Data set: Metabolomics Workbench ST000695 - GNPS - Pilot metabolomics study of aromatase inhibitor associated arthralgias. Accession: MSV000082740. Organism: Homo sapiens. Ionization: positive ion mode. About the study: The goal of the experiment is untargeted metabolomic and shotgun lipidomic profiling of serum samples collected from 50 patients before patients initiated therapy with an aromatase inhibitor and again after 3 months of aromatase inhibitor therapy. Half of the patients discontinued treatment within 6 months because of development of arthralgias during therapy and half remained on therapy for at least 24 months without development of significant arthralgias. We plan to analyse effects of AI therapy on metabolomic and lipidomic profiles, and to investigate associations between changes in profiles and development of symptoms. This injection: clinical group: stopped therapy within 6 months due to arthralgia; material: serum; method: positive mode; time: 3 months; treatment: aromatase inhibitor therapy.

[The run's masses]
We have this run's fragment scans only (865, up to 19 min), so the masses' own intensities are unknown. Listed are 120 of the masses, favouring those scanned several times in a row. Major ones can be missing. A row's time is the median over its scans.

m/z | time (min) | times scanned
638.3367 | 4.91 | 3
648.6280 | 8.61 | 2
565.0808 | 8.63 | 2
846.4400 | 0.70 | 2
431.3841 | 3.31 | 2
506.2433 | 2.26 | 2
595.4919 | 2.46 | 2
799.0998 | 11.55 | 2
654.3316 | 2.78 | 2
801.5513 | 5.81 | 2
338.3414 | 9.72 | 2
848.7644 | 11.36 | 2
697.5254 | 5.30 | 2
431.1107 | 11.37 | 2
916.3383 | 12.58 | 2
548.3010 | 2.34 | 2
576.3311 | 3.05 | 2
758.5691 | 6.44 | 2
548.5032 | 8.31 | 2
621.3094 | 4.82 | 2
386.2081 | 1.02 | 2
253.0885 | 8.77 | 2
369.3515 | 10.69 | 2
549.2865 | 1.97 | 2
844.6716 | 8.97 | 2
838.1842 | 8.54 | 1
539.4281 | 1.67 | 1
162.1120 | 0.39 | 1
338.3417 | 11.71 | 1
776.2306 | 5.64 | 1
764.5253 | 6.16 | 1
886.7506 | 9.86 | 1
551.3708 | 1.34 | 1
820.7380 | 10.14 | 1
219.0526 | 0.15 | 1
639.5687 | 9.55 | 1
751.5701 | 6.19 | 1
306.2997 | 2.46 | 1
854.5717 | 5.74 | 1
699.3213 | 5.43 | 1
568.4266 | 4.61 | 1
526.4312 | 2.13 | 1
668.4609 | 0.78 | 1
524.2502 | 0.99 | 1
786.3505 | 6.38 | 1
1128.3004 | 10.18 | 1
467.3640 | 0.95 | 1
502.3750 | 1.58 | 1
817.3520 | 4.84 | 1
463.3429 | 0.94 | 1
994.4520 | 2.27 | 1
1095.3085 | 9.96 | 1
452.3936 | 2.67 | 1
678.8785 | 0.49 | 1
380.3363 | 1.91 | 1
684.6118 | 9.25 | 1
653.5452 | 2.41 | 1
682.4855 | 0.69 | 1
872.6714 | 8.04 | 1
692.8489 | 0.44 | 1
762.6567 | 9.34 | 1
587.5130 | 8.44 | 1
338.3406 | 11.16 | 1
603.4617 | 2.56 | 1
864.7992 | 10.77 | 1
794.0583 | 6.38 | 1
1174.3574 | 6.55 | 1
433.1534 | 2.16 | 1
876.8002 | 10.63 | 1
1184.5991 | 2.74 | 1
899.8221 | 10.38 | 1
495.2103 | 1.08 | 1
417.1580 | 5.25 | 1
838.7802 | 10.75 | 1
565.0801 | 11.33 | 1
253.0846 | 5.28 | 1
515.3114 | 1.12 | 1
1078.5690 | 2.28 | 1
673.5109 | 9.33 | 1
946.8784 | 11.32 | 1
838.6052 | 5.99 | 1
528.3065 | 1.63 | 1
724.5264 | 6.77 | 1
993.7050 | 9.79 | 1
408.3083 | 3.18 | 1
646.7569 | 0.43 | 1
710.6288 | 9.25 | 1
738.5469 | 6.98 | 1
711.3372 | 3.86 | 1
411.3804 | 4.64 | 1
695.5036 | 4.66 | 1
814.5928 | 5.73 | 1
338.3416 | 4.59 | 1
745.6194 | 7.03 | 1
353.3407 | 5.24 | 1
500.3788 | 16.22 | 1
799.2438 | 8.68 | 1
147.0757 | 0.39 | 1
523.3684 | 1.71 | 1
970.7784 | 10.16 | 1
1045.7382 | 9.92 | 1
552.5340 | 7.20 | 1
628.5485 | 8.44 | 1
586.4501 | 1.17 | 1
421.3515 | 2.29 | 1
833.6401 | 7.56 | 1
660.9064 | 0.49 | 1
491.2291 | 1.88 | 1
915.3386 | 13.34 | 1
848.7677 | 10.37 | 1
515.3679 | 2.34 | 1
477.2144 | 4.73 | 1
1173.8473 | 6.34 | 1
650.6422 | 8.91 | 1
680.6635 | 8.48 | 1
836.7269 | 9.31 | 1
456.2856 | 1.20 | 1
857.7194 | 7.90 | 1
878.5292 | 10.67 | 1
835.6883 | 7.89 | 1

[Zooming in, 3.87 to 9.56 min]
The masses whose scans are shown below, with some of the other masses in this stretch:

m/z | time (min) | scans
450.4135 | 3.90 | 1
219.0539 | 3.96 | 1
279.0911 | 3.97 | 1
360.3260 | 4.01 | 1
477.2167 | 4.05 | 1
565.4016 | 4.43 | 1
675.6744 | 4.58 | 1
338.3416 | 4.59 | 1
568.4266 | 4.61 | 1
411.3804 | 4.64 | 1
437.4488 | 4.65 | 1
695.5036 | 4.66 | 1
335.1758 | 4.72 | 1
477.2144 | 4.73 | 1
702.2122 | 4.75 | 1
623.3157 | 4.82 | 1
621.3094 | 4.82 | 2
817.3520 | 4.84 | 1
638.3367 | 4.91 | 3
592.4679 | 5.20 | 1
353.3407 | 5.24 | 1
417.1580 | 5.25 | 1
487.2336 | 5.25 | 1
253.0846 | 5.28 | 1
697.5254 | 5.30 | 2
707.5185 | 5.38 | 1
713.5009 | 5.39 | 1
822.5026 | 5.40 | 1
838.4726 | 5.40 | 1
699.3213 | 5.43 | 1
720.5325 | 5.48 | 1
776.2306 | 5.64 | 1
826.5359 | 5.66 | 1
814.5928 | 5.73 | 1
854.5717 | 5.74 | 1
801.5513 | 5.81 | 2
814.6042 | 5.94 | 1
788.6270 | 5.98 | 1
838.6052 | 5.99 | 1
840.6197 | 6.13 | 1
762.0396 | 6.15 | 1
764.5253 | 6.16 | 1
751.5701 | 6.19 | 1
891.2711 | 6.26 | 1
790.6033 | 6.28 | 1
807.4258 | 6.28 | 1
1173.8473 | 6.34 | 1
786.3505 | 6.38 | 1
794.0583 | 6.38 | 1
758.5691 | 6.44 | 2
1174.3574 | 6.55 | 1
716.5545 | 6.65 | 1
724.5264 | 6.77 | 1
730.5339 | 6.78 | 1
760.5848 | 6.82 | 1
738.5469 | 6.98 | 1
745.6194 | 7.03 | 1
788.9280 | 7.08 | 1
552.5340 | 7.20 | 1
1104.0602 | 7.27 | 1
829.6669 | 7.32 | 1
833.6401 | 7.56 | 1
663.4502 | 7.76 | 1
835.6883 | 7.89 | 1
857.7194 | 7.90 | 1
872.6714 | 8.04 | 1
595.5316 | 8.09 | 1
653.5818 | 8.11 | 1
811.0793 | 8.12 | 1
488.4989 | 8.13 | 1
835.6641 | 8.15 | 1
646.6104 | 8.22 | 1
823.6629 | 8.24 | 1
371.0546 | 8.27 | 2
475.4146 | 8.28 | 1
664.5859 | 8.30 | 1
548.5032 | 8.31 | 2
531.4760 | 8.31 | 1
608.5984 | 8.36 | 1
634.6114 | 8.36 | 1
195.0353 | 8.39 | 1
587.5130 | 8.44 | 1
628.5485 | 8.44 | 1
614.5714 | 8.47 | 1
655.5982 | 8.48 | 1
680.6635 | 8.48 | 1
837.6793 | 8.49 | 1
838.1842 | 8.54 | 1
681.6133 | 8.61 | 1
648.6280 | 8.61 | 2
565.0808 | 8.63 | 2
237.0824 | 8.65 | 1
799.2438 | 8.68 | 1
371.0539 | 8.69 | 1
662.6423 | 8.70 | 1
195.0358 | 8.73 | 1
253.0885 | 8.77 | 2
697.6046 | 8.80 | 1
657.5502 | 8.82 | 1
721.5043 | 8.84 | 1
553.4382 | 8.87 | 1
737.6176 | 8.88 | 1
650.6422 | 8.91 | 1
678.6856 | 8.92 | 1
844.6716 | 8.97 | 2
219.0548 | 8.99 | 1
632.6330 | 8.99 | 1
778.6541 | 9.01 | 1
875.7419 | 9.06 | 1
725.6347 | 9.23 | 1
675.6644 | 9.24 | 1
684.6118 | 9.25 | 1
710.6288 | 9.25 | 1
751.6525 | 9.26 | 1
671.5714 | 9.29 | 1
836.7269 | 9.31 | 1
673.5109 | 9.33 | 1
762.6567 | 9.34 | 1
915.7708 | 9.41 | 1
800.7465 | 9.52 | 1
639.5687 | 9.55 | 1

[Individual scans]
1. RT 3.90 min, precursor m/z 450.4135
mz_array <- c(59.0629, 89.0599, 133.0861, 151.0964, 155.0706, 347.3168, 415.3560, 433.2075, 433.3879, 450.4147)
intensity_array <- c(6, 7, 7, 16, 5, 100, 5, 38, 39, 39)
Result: C25H56NO5+; most likely C25H52O5 as [M+NH4]+. No structure assigned. Estimated probability 0.80.
Fragment ions: 450.4147 precursor; 433.3879 C25H53O5+ loss of NH3; 347.3168 C20H43O4+; 151.0964 C6H15O4+

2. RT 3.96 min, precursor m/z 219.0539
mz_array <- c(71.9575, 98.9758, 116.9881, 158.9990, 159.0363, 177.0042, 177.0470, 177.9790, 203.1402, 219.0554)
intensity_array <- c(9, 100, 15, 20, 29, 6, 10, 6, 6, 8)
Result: Likely metal adduct ion. Estimated probability 0.60.

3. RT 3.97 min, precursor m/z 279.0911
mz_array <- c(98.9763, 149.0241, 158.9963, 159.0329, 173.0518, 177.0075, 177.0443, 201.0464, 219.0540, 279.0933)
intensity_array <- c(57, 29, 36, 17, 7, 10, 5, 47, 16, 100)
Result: Likely metal adduct ion. Estimated probability 0.56.

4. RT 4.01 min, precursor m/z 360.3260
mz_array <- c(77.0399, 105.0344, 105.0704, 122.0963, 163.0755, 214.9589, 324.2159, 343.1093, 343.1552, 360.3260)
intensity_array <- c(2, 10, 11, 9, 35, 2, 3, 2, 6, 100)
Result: Ion formula C24H42NO+; adduct and structure open.

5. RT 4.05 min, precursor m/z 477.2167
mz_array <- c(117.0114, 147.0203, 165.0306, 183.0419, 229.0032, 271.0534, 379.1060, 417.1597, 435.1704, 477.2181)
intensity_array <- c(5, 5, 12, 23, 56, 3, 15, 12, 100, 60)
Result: Tentative composition C22H39O7P2+. Estimated probability 0.74. Likely class: Benzene and substituted derivatives.
Fragment ions: 477.2181 precursor; 435.1704 C19H33O7P2+ loss of C3H6; 417.1597 C19H31O6P2+ loss of C3H8O; 379.1060 C15H25O7P2+ loss of C7H14; 229.0032 C5H11O6P2+; 165.0306 C5H10O4P+; 147.0203 C5H8O3P+

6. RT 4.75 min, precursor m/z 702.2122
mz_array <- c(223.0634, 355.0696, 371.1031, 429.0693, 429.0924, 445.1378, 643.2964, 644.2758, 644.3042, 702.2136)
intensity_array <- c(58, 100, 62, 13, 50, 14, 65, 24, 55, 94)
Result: Likely siloxane background ion. This scan alone may not settle the call. Estimated probability 0.93.

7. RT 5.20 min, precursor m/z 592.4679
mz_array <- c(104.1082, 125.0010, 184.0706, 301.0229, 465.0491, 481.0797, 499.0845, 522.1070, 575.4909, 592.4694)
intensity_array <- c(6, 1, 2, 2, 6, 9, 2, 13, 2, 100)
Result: Small ions: 104.1082 C5H14NO+.

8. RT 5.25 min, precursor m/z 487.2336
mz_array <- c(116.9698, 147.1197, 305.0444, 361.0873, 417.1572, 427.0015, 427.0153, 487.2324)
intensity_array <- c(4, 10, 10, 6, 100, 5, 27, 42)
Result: Tentative composition C24H41O6P2+. This scan alone may not settle the call. Estimated probability 0.73.
Ranked candidates for C24H40O6P2 [M+H]+: CC(C)(C)COP1OCC2(CO1)COP(Oc1ccc(C(C)(C)C)cc1C(C)(C)C)OC2 (in silico) (0.13); other (0.87)
Fragment ions: 417.1572 C19H31O6P2+ loss of C5H10

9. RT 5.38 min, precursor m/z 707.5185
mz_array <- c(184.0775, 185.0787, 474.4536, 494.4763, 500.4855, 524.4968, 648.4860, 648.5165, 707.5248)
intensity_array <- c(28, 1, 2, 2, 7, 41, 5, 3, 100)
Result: Formula candidates: C40H71N2O8+, score 0.15.

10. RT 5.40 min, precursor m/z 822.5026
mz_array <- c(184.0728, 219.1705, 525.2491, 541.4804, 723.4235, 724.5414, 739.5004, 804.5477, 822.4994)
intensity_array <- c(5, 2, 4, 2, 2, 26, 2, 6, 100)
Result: Tentative composition C48H69N3NaO7+. This ion alone may not settle the call.

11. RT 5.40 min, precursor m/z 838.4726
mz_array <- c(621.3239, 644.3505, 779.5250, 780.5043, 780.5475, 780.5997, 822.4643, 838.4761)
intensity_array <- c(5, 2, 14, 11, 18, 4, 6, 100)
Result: Tentative composition C48H69KN3O7+. This ion alone may not settle the call.

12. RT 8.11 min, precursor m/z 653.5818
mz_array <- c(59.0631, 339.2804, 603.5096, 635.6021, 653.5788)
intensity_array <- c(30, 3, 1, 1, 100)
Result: Tentative composition C39H77N2O5+. This ion alone may not settle the call.

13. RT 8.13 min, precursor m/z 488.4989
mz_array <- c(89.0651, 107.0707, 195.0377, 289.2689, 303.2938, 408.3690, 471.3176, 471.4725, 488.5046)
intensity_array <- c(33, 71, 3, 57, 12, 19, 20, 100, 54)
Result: Precursor loses NH3 to 471.4725. Small ions: 107.0707 C4H11O3+.

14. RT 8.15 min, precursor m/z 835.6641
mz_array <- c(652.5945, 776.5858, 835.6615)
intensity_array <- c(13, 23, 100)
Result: Ion formula C47H93N2NaO6P+; adduct and structure open.

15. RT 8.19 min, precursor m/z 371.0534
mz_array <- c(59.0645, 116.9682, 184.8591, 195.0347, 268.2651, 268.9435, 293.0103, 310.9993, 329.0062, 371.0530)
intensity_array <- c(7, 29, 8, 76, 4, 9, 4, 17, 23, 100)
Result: Likely metal adduct ion. Estimated probability 0.78.

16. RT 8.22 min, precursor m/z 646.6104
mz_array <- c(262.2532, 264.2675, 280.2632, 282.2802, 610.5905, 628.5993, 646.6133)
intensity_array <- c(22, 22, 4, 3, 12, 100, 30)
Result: Ion formula C42H80NO3+; adduct and structure open.

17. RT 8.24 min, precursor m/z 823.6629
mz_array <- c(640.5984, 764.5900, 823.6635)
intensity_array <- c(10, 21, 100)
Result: Lipid SM 41:1;O2 (C46H93N2O6P, [M+Na]+); chains and positions are not fixed. Estimated probability 0.95.
Fragment ions: 823.6635 precursor; 764.5900 C43H84NNaO6P+ loss of C3H9N

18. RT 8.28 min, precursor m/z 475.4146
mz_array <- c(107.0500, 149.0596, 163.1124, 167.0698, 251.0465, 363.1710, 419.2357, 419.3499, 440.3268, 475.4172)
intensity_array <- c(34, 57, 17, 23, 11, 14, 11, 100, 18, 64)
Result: C31H55O3+; most likely C31H54O3 as [M+H]+. No structure assigned. This scan alone may not settle the call. Estimated probability 0.89.
Ranked candidates for C31H54O3 [M+H]+: octadecyl 3-(3-tert-butyl-4-hydroxyphenyl)propanoate, CCCCCCCCCCCCCCCCCCOC(=O)CCc1ccc(O)c(C(C)(C)C)c1 (0.17); tetradecyl 3-(3,5-ditert-butyl-4-hydroxyphenyl)propanoate, CCCCCCCCCCCCCCOC(=O)CCc1cc(C(C)(C)C)c(O)c(C(C)(C)C)c1 (0.04); octadecyl 3-(3-butan-2-yl-4-hydroxyphenyl)propanoate, CCCCCCCCCCCCCCCCCCOC(=O)CCc1ccc(O)c(C(C)CC)c1 (0.03); other (0.76)
Fragment ions: 475.4172 precursor; 419.3499 C27H47O3+ loss of C4H8; 167.0698 C9H11O3+; 163.1124 C11H15O+; 149.0596 C9H9O2+; 107.0500 C7H7O+

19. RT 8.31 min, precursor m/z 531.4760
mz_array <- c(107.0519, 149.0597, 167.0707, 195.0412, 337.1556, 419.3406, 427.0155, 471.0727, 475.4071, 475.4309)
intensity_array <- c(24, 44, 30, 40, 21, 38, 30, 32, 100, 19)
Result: Tentative composition C35H63O3+. This scan alone may not settle the call.

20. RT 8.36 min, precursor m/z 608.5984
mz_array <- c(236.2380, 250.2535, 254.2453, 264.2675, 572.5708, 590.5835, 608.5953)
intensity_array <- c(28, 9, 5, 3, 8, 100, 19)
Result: Tentative composition C39H78NO3+. This scan alone may not settle the call.

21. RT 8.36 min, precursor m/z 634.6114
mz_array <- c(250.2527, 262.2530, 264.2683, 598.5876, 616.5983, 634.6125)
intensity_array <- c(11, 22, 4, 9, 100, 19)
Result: Ion formula C41H80NO3+; adduct and structure open. This scan alone may not settle the call.

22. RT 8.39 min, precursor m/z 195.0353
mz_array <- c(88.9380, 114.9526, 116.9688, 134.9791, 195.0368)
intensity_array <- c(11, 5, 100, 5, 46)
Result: Likely inorganic or metal-containing ion. Estimated probability 0.80.

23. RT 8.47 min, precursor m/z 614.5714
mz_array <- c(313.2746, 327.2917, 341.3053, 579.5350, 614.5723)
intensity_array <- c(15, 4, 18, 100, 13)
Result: C37H76NO5+; most likely C37H72O5 as [M+NH4]+. No structure assigned. Estimated probability 0.91.
Fragment ions: 614.5723 precursor; 579.5350 C37H71O4+ loss of H2O + NH3; 341.3053 C21H41O3+; 313.2746 C19H37O3+

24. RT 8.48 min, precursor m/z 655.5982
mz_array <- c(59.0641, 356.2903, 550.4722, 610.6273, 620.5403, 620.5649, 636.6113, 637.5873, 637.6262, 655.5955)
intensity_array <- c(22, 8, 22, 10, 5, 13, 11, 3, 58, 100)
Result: Ion formula C39H79N2O5+; adduct and structure open. This ion alone may not settle the call.

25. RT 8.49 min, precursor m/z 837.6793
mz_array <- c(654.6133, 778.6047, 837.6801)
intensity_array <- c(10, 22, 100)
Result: Likely the lipid SM 42:1;O2 (C47H95N2O6P, [M+Na]+). Estimated probability 0.86.
Fragment ions: 837.6801 precursor; 778.6047 C44H86NNaO6P+ loss of C3H9N

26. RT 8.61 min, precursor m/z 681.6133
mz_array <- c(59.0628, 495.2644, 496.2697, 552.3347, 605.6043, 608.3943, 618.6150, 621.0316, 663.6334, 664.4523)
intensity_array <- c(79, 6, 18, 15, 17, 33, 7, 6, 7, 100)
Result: Ion formula C41H81N2O5+; adduct and structure open. This ion alone may not settle the call.

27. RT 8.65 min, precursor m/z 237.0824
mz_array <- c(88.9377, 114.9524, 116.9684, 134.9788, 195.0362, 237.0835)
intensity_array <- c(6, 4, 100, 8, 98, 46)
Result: Likely inorganic or metal-containing ion. Estimated probability 0.93.

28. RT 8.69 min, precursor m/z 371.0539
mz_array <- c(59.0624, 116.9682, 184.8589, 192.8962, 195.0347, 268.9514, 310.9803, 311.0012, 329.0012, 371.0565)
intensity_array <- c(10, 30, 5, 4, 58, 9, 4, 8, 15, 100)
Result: Likely metal adduct ion. Estimated probability 0.78.

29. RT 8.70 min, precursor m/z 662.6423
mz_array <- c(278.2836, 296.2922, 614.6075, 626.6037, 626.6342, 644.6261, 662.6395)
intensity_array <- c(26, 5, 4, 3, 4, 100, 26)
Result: Tentative composition C43H84NO3+. This scan alone may not settle the call.

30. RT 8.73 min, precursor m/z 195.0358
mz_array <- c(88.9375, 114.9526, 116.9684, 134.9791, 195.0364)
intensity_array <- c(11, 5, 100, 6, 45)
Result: Likely inorganic or metal-containing ion. Estimated probability 0.80.

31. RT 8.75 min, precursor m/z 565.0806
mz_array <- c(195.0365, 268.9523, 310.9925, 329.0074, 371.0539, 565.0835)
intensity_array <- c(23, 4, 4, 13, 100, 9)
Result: Formula candidates: C27H22N2O8PS+, score 0.11.

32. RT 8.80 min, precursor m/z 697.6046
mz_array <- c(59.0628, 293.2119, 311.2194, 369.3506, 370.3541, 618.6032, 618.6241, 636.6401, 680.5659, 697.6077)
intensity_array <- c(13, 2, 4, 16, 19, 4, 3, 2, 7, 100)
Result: Likely inorganic or metal-containing ion. This scan alone may not settle the call. Estimated probability 0.78.

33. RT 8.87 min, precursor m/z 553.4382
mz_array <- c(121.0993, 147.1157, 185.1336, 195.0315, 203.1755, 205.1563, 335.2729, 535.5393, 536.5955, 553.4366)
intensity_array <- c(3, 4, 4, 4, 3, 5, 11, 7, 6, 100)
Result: Not annotated.

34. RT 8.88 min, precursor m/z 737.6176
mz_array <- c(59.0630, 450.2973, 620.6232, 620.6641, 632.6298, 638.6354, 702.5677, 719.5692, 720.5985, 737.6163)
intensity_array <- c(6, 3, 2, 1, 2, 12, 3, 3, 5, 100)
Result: Tentative composition C47H81N2O4+. This ion alone may not settle the call.

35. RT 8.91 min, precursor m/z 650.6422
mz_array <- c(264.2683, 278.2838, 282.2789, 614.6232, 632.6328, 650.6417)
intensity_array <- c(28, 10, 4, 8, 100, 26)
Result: A weak lead: Cer 42:1;O2, C42H83NO3, [M+H]+. Estimated probability 0.54.
Fragment ions: 650.6417 precursor; 632.6328 C42H82NO2+ loss of H2O; 614.6232 C42H80NO+ loss of 2 H2O; 282.2789 C18H36NO+; 278.2838 C19H36N+; 264.2683 C18H34N+

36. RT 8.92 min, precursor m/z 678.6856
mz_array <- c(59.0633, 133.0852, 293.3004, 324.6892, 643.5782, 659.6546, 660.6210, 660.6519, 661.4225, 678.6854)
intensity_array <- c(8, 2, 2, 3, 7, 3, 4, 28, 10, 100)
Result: Likely inorganic or metal-containing ion. This scan alone may not settle the call. Estimated probability 0.78.

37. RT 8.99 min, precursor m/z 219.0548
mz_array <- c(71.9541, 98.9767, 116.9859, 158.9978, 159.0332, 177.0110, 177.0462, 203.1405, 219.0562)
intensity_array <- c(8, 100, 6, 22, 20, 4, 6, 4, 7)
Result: Likely metal adduct ion. Estimated probability 0.60.

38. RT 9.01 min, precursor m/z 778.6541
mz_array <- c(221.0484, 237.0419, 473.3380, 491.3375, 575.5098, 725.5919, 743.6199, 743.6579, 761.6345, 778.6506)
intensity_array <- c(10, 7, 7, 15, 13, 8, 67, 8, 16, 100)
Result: Precursor loses NH3 to 761.6345, H2O + NH3 to 743.6199.

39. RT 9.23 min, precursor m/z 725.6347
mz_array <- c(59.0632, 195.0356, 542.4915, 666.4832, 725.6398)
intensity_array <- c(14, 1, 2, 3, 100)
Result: Tentative composition C43H85N2O6+. This ion alone may not settle the call.

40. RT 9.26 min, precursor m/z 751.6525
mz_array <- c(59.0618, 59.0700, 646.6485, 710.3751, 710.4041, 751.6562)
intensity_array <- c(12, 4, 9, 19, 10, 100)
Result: Ion formula C45H87N2O6+; adduct and structure open. This ion alone may not settle the call.

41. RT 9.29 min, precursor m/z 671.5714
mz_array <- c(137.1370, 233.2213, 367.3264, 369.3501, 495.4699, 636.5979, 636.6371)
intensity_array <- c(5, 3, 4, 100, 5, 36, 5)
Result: A weak lead: CE 18:2, C45H76O2, [M+Na]+. Estimated probability 0.66.

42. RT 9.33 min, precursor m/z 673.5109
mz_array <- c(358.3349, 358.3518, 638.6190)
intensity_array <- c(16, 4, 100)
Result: Likely inorganic or metal-containing ion. This scan alone may not settle the call. Estimated probability 0.78.

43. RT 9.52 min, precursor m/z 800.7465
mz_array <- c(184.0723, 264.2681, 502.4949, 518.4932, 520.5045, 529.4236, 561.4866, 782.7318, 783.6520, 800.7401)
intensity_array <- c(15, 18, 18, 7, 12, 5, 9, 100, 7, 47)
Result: Tentative composition C52H98NO4+. This scan alone may not settle the call.

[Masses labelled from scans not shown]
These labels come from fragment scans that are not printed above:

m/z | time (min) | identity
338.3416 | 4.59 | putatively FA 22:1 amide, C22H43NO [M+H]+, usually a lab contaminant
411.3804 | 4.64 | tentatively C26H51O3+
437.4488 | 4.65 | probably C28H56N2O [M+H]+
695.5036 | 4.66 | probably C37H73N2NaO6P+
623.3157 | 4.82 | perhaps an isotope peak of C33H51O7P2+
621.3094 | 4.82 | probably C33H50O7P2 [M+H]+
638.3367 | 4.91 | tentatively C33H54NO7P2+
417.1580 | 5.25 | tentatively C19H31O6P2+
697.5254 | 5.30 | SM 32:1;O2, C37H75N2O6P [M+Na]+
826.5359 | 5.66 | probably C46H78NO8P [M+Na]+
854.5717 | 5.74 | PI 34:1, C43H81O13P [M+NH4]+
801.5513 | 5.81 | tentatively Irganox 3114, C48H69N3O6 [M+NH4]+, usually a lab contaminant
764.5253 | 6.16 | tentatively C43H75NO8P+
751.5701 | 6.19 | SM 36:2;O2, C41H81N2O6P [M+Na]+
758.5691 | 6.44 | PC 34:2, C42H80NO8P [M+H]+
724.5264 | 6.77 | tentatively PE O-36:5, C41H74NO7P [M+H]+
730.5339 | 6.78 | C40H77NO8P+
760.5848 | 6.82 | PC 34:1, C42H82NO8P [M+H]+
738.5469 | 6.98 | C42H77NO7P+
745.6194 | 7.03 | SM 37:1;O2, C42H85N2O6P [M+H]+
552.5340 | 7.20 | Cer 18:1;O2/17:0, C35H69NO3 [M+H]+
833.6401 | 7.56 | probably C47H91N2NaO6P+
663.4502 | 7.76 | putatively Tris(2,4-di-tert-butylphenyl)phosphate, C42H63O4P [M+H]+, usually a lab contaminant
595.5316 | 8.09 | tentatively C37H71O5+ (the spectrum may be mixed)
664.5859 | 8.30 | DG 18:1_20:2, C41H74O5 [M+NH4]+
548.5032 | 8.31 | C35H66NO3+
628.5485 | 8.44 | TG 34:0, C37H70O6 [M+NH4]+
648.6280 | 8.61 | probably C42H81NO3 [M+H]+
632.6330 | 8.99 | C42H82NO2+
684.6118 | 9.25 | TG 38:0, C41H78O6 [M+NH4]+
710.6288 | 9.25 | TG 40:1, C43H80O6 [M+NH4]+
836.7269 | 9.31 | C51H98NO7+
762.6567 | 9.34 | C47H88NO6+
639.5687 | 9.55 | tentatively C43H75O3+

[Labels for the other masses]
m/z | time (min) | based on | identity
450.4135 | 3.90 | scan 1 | probably C25H52O5 [M+NH4]+
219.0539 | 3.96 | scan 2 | probably a metal adduct ion
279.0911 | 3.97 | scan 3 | probably a metal adduct ion
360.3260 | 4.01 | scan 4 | probably C24H42NO+
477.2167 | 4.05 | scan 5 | tentatively C22H39O7P2+
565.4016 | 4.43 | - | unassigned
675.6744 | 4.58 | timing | probably [2M+H]+ of the molecule that gives 338.3416 (putatively FA 22:1 amide), usually a lab contaminant
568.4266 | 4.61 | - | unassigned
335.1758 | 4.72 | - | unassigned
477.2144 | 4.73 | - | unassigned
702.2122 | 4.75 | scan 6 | probably a siloxane background ion
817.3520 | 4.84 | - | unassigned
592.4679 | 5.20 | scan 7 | unassigned
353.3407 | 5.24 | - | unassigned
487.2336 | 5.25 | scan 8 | tentatively C24H41O6P2+
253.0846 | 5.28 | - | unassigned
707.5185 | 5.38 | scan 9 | unassigned
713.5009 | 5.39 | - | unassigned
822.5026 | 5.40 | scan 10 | tentatively C48H69N3NaO7+
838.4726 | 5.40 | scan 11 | tentatively C48H69KN3O7+
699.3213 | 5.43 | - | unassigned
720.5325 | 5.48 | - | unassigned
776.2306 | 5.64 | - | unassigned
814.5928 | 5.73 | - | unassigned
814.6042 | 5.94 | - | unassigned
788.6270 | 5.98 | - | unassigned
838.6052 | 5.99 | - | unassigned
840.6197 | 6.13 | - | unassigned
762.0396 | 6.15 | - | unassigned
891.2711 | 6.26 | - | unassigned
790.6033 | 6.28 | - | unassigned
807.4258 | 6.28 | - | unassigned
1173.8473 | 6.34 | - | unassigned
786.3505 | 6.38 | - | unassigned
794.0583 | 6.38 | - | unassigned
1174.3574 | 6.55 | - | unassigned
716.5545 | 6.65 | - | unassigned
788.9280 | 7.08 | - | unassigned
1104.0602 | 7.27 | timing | probably [2M+H]+ of the molecule that gives 552.5340 (Cer 18:1;O2/17:0)
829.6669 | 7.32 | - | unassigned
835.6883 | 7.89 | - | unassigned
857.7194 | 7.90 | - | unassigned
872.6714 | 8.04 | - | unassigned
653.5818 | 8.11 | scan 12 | tentatively C39H77N2O5+
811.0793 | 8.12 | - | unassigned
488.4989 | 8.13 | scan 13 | unassigned
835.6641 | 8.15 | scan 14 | probably C47H93N2NaO6P+
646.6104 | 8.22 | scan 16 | probably C42H80NO3+
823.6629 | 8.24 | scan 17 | SM 41:1;O2, C46H93N2O6P [M+Na]+
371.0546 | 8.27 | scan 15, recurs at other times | probably a metal adduct ion (perhaps background, or a peak's tail)
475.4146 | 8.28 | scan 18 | probably C31H54O3 [M+H]+
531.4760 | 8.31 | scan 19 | tentatively C35H63O3+
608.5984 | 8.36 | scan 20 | tentatively C39H78NO3+
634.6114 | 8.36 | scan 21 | probably C41H80NO3+
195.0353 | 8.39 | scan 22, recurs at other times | probably an inorganic or metal-containing ion (perhaps background, or a peak's tail)
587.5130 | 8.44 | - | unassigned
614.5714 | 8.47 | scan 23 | probably C37H72O5 [M+NH4]+
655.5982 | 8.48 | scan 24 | probably C39H79N2O5+
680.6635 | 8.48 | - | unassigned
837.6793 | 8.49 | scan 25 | likely SM 42:1;O2, C47H95N2O6P [M+Na]+
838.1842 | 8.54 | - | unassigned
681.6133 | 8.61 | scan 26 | probably C41H81N2O5+
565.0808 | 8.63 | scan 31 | unassigned
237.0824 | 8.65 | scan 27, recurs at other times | probably an inorganic or metal-containing ion (perhaps background, or a peak's tail)
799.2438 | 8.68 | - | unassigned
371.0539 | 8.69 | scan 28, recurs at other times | probably a metal adduct ion (perhaps background, or a peak's tail)
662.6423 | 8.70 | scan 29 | tentatively C43H84NO3+
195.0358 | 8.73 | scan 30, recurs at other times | probably an inorganic or metal-containing ion (perhaps background, or a peak's tail)
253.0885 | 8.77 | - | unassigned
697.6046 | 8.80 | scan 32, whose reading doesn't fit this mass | unassigned
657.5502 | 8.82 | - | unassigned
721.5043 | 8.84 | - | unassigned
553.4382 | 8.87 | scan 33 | unassigned
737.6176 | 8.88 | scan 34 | tentatively C47H81N2O4+
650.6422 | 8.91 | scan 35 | tentatively Cer 42:1;O2, C42H83NO3 [M+H]+
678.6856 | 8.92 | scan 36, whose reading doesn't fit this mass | unassigned
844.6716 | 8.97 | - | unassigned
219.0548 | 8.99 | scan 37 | probably a metal adduct ion
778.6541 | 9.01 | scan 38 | unassigned
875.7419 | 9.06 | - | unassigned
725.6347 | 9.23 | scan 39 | tentatively C43H85N2O6+
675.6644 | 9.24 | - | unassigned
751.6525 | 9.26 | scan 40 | probably C45H87N2O6+
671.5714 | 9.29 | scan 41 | tentatively CE 18:2, C45H76O2 [M+Na]+
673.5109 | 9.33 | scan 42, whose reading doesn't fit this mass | unassigned
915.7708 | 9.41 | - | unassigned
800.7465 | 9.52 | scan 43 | tentatively C52H98NO4+

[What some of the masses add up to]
- At 4.59 min, 2 masses probably come from one molecule, putatively FA 22:1 amide (C22H43NO), usually a lab contaminant: 338.3416 [M+H]+ and 675.6744 [2M+H]+.
- At 7.20 min, 2 masses probably come from one molecule, Cer 18:1;O2/17:0 (C35H69NO3): 552.5340 [M+H]+ and 1104.0602 [2M+H]+.